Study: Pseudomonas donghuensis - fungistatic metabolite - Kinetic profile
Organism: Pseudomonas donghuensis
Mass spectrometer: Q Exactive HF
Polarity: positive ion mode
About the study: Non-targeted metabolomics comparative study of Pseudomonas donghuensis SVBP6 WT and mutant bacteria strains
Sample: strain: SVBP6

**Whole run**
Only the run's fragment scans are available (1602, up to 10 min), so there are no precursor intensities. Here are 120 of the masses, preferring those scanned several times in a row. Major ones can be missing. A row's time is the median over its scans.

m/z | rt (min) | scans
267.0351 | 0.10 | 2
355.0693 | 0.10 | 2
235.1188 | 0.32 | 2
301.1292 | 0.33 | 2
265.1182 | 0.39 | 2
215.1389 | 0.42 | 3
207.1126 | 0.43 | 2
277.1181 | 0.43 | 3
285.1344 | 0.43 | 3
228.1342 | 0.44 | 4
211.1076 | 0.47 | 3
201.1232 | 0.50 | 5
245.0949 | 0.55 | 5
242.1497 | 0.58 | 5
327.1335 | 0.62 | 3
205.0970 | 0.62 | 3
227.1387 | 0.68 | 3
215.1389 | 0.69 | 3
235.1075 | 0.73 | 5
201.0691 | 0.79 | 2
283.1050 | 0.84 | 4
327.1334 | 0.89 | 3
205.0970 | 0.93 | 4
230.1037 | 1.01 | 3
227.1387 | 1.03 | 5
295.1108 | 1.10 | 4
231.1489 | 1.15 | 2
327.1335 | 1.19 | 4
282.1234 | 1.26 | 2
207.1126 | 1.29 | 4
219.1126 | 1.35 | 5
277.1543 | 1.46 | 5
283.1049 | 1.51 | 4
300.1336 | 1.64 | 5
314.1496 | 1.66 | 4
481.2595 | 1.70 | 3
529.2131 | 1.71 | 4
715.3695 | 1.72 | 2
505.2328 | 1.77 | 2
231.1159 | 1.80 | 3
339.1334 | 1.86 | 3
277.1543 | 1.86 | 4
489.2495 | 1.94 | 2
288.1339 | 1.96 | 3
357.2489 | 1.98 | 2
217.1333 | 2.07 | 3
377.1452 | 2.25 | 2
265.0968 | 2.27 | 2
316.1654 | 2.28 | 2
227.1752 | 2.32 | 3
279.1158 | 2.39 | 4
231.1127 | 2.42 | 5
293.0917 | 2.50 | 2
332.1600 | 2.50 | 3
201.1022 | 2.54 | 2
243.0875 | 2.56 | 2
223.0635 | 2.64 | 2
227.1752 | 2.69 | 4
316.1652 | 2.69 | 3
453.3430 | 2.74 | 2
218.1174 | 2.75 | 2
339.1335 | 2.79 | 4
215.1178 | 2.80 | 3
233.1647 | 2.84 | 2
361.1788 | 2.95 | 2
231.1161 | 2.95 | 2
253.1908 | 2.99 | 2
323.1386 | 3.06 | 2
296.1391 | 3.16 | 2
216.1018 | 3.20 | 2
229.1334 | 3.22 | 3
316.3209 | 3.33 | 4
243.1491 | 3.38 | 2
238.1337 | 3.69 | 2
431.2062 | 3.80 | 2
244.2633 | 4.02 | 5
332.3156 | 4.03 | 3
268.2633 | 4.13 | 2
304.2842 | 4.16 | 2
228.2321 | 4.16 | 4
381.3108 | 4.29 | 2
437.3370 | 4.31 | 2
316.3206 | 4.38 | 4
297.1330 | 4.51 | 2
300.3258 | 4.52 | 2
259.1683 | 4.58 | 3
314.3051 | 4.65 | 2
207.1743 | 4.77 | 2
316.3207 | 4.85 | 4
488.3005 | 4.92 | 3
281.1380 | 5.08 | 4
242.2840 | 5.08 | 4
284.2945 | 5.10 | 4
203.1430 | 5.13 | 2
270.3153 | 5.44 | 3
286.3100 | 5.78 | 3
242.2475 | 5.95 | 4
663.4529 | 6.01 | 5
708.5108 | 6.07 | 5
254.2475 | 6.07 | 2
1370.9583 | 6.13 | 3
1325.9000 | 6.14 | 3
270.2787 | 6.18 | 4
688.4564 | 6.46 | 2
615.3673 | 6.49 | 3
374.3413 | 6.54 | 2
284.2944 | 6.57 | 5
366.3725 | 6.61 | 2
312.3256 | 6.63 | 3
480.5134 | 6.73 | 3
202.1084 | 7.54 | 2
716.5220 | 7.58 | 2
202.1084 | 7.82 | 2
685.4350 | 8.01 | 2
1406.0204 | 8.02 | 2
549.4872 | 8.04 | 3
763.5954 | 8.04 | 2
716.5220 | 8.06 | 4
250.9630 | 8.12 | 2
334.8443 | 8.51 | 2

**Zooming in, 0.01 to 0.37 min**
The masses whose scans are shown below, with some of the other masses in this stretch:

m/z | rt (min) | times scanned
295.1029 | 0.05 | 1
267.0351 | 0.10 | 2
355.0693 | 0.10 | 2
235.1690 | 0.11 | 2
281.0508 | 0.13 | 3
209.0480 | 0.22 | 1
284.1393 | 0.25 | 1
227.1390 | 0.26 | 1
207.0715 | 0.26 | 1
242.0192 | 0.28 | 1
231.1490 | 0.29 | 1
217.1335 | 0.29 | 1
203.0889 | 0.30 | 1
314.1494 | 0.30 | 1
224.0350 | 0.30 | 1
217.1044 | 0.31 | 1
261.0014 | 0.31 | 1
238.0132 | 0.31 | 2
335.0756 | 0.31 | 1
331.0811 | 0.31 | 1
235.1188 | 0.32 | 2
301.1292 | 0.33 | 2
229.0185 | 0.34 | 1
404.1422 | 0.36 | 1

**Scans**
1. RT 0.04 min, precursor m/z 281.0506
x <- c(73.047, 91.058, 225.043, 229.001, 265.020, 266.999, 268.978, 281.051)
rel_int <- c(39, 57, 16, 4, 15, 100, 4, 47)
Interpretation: Reads as siloxane background ion.

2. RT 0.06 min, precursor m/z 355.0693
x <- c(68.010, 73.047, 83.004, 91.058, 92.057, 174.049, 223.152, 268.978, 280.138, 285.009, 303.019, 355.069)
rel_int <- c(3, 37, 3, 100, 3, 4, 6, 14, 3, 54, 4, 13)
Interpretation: Reads as siloxane background ion.

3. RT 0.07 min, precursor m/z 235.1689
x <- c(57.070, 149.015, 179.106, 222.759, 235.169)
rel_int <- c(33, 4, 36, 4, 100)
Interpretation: [M+H]+ of C15H22O2; a weak lead is 3,5-Ditert-butyl-4-hydroxybenzaldehyde, CC(C)(C)c1cc(C=O)cc(C(C)(C)C)c1O or something close to it.
Assigned peaks:
235.169: precursor
179.106: C11H15O2+
57.070: C4H9+
Chance of each structure for C15H22O2 [M+H]+:
3,5-Ditert-butyl-4-hydroxybenzaldehyde, CC(C)(C)c1cc(C=O)cc(C(C)(C)C)c1O 0.42
3,5-Di-tert-butylsalicylaldehyde, CC(C)(C)c1cc(C=O)c(O)c(C(C)(C)C)c1 0.08
other 0.50

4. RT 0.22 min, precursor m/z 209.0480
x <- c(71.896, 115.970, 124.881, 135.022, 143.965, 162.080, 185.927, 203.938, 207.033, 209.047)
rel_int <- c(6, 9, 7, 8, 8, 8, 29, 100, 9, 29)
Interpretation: Reads as inorganic or metal-containing ion.

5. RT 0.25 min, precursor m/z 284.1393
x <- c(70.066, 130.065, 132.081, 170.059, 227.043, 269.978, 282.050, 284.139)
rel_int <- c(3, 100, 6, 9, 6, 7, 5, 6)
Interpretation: cyclo(L-Trp-L-Pro), C16H17N3O2, [M+H]+, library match (level 2). SMILES O=C1NC(Cc2c[nH]c3ccccc23)C(=O)N2CCCC12. Compound class: Organic acids and derivatives > Carboxylic acids and derivatives.
Assigned peaks:
284.139: precursor
170.059: C11H8NO+
132.081: C9H10N+ from *Cc1c[nH]c2ccccc12
130.065: C9H8N+ indolylmethyl (quinolinium)
70.066: C4H8N+ pyrrolinium (proline/pyrrolidine immonium)

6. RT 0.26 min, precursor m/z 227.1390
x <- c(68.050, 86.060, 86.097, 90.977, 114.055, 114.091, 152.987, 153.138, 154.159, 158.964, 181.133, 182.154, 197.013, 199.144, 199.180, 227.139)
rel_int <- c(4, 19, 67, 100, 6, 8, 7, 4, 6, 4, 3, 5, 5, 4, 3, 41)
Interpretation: C11H19N2O3+; most likely C11H18N2O3 as [M+H]+. No structure assigned.

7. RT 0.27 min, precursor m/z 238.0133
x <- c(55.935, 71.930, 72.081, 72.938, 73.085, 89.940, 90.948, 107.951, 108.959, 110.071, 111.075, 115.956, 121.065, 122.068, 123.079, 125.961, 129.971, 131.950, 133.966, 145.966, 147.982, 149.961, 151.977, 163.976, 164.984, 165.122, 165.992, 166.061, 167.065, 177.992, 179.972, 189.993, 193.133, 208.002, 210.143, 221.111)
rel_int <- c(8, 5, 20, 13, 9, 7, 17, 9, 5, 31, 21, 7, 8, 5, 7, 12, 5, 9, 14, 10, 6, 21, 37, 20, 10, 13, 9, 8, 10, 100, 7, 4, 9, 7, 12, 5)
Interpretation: Reads as inorganic or metal-containing ion.

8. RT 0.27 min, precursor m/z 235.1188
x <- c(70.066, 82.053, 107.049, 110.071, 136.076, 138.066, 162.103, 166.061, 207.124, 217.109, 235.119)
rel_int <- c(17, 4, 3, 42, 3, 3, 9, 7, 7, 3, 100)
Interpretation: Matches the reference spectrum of Cyclo(his-pro). Formula C11H14N4O2, ion [M+H]+, structure O=C1NC(Cc2cnc[nH]2)C(=O)N2CCCC12. Belongs to Organic acids and derivatives / Carboxylic acids and derivatives.
Assigned peaks:
235.119: precursor
217.109: C11H13N4O+
207.124: C10H15N4O+
166.061: C7H8N3O2+
162.103: C9H12N3+
138.066: C6H8N3O+
110.071: C5H8N3+
70.066: C4H8N+

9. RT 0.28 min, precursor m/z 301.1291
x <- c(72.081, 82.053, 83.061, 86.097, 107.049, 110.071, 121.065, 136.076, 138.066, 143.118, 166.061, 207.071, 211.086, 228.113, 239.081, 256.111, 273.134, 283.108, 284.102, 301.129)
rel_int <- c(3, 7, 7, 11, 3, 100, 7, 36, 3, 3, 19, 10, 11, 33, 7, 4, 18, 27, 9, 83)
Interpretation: C15H17N4O3+; most likely C15H16N4O3 as [M+H]+. No structure assigned. Class: Carboxylic acids and derivatives.
Assigned peaks:
301.129: precursor
284.102: C15H14N3O3+
273.134: C14H17N4O2+
239.081: C14H11N2O2+
228.113: C13H14N3O+
211.086: C13H11N2O+
166.061: C7H8N3O2+
136.076: C8H10NO+
121.065: C8H9O+
110.071: C5H8N3+
86.097: C5H12N+
83.061: C4H7N2+
Chance of each structure:
YH dipeptide, NC(Cc1ccc(O)cc1)C(=O)NC(Cc1cnc[nH]1)C(=O)O as [M+H-H2O]+ 0.14
O=C1NC(Cc2cnc[nH]2)C(=O)NC1Cc1ccc(O)cc1 as [M+H]+ (in silico) 0.11
other 0.75

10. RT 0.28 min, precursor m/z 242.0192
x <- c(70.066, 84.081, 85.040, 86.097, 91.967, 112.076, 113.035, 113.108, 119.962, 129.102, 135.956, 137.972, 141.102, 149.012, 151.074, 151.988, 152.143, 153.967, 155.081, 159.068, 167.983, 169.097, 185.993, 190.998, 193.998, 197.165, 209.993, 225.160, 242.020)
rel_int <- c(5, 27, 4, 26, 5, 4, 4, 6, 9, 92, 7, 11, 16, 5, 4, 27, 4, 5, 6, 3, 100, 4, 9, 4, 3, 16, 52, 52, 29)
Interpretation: Reads as inorganic or metal-containing ion. This scan alone may not settle the call.

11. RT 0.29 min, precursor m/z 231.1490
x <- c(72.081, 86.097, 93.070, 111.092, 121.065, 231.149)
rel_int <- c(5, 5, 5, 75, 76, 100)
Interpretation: The ion is C14H19N2O+.
Assigned peaks:
231.149: precursor
121.065: C8H9O+
111.092: C6H11N2+
93.070: C7H9+
86.097: C5H12N+
72.081: C4H10N+

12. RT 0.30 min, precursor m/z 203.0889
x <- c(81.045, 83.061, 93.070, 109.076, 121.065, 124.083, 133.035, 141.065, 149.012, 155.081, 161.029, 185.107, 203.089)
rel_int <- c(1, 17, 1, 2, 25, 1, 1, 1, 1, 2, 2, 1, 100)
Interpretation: By mass alone: 155.081 C7H11N2O2+, 109.076 C6H9N2+, 83.061 C4H7N2+.

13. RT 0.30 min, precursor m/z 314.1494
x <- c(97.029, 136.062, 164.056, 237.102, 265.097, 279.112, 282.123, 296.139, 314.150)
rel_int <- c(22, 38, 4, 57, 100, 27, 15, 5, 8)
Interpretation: Precursor loses CH4O to 282.123, H2O + NH3 to 279.112. By mass alone: 136.062 C5H6N5+, 97.029 C5H5O2+.

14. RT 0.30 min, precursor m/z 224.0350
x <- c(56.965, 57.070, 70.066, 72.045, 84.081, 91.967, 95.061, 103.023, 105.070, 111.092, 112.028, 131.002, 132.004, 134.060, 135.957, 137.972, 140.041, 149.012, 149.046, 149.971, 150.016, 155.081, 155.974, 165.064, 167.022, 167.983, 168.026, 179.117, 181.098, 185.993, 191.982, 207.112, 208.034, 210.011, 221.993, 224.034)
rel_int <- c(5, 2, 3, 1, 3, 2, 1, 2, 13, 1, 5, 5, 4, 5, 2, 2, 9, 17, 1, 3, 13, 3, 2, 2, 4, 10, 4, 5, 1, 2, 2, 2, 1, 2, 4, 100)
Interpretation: By mass alone: 149.046 C6H5N4O+, 95.061 C5H7N2+, 72.045 C3H6NO+.

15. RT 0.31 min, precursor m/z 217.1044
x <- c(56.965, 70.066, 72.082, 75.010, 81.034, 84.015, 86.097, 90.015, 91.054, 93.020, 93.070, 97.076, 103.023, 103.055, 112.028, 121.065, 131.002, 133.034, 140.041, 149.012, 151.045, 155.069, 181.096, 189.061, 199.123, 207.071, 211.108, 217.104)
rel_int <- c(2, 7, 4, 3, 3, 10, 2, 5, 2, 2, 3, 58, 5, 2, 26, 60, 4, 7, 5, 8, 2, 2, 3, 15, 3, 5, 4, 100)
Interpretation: By mass alone: 97.076 C5H9N2+, 93.070 C7H9+.

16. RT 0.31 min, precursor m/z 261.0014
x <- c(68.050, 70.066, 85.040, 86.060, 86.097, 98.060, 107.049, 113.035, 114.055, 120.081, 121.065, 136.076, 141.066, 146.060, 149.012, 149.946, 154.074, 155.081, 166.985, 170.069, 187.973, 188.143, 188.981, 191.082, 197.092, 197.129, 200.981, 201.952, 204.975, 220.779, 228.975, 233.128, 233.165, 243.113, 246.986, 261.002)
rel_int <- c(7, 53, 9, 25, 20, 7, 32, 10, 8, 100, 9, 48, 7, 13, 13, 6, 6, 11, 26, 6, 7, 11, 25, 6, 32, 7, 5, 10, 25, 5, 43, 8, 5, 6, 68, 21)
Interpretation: Precursor loses CH4O to 228.975. By mass alone: 113.035 C4H5N2O2+, 85.040 C3H5N2O+.

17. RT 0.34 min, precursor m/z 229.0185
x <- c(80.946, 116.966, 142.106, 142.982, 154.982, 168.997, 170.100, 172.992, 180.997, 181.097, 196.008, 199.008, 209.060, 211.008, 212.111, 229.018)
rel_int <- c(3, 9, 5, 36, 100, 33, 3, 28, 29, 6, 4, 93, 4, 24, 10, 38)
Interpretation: Precursor loses H2O to 211.008, CH2O to 199.008, C2H4O2 to 168.997.

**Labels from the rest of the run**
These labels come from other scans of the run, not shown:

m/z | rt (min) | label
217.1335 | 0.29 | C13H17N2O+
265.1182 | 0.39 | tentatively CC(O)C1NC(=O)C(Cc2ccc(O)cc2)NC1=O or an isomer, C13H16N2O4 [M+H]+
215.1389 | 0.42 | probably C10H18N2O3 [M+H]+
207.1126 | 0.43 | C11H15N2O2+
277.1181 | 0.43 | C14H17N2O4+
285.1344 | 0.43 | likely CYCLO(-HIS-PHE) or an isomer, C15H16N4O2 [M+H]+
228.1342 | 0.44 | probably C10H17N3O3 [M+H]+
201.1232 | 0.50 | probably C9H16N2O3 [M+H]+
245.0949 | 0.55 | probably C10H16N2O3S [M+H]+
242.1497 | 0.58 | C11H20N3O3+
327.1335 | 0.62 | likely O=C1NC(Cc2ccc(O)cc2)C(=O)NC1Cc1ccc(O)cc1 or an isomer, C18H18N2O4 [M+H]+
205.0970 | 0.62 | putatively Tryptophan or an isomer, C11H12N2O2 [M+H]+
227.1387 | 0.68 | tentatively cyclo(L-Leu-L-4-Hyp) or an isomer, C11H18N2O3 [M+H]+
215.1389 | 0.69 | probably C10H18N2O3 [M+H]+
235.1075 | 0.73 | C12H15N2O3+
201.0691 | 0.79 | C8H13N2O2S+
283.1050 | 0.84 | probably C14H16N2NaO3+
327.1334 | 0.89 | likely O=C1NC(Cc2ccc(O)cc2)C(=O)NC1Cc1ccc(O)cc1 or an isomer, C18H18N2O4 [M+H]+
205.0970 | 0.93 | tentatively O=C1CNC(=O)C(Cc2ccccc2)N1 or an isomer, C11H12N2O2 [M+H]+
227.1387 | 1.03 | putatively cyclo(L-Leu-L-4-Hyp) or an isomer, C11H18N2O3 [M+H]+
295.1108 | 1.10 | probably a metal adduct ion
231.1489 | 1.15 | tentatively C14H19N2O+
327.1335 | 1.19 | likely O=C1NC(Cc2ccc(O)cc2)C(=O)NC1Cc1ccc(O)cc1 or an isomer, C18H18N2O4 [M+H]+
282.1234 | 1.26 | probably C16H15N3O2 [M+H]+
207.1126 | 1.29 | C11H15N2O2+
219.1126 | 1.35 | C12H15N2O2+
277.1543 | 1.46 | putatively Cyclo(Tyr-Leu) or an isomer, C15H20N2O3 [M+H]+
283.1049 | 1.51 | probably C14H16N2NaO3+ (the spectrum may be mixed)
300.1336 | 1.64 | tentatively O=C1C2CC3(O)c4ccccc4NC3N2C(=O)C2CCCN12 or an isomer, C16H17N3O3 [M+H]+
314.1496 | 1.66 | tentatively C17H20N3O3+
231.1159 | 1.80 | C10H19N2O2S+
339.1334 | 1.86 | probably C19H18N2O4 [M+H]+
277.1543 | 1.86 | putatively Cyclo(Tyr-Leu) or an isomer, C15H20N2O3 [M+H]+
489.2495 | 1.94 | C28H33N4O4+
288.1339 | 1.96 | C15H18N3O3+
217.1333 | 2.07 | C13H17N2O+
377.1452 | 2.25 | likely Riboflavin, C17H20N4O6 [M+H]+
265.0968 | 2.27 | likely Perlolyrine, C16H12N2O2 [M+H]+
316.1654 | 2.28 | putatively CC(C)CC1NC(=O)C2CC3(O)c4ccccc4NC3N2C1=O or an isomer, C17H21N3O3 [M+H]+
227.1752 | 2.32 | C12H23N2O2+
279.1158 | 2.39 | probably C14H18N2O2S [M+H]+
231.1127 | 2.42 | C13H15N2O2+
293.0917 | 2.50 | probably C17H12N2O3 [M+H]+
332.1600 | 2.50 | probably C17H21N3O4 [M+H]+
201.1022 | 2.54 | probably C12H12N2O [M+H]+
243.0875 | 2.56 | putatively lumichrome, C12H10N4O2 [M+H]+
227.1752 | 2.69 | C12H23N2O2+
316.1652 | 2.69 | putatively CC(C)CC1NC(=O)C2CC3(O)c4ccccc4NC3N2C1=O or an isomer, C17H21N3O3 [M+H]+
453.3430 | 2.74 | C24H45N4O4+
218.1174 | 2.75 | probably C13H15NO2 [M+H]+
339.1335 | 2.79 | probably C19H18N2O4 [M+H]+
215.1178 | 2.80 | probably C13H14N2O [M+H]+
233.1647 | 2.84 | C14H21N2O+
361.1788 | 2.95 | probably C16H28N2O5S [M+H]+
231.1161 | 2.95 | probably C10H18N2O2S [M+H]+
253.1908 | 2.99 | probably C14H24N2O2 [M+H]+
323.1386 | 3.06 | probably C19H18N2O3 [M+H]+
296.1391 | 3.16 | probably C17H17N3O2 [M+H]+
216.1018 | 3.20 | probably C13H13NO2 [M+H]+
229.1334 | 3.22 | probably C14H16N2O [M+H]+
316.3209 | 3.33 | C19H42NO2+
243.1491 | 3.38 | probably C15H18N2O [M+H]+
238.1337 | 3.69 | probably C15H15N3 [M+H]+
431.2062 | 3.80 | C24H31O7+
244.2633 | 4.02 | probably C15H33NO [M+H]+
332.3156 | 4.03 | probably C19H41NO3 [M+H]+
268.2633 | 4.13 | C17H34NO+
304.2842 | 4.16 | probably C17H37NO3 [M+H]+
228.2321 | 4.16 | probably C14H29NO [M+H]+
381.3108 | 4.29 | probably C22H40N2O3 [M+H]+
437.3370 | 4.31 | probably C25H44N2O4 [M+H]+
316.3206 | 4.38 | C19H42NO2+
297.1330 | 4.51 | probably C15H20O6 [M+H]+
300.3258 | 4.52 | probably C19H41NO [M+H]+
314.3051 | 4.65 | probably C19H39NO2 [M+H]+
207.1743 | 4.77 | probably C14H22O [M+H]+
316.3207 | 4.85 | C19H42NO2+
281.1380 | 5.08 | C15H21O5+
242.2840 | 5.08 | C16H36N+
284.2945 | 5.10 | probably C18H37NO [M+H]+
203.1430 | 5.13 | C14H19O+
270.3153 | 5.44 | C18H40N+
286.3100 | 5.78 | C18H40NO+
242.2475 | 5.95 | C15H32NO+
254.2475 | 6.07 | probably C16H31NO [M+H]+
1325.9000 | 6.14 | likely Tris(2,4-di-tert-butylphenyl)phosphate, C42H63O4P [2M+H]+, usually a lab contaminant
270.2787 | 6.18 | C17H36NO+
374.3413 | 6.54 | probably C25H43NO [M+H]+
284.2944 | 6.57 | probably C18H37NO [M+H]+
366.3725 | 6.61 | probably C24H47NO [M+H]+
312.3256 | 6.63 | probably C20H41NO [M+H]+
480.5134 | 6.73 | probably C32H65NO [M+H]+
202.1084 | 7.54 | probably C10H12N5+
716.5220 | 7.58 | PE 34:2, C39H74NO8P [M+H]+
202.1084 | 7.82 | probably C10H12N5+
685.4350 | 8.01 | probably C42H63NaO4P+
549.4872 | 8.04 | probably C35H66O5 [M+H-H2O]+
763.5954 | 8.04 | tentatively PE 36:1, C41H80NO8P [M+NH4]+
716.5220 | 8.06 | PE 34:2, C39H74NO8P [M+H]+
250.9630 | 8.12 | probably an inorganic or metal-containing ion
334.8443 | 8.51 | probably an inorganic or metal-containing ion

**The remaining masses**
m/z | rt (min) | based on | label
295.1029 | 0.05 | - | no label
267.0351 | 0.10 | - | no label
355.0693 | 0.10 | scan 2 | probably a siloxane background ion
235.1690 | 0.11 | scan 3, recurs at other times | tentatively 3,5-Ditert-butyl-4-hydroxybenzaldehyde or an isomer, C15H22O2 [M+H]+, usually a lab contaminant (perhaps background, or a peak's tail)
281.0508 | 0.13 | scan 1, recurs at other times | probably a siloxane background ion (perhaps background, or a peak's tail)
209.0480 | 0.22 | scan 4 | probably an inorganic or metal-containing ion
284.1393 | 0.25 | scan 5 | putatively cyclo(L-Trp-L-Pro), C16H17N3O2 [M+H]+
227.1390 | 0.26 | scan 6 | probably C11H18N2O3 [M+H]+
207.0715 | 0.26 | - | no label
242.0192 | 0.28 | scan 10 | probably an inorganic or metal-containing ion
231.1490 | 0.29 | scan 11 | C14H19N2O+
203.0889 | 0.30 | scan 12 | no label
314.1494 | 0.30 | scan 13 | no label
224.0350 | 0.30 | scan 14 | no label
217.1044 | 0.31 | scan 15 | no label
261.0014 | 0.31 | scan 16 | no label
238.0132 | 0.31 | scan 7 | probably an inorganic or metal-containing ion
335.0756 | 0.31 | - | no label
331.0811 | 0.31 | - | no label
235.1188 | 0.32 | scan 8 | putatively Cyclo(his-pro), C11H14N4O2 [M+H]+
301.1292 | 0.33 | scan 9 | probably C15H16N4O3 [M+H]+
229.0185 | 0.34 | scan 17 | no label
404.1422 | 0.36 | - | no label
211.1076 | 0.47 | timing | probably [M+H-NH3]+ of the molecule that gives 228.1342 (C10H17N3O3)
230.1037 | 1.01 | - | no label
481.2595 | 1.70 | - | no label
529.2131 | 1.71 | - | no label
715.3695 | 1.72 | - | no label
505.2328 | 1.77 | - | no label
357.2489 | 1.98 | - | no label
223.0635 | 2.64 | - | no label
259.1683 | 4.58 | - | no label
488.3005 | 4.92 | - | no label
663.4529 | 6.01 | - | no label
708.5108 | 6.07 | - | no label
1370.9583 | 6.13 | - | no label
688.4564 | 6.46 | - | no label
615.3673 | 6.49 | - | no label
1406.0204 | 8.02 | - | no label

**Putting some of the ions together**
- At 0.44 min, 2 masses probably come from one molecule, C10H17N3O3: 228.1342 [M+H]+ and 211.1076 [M+H-NH3]+.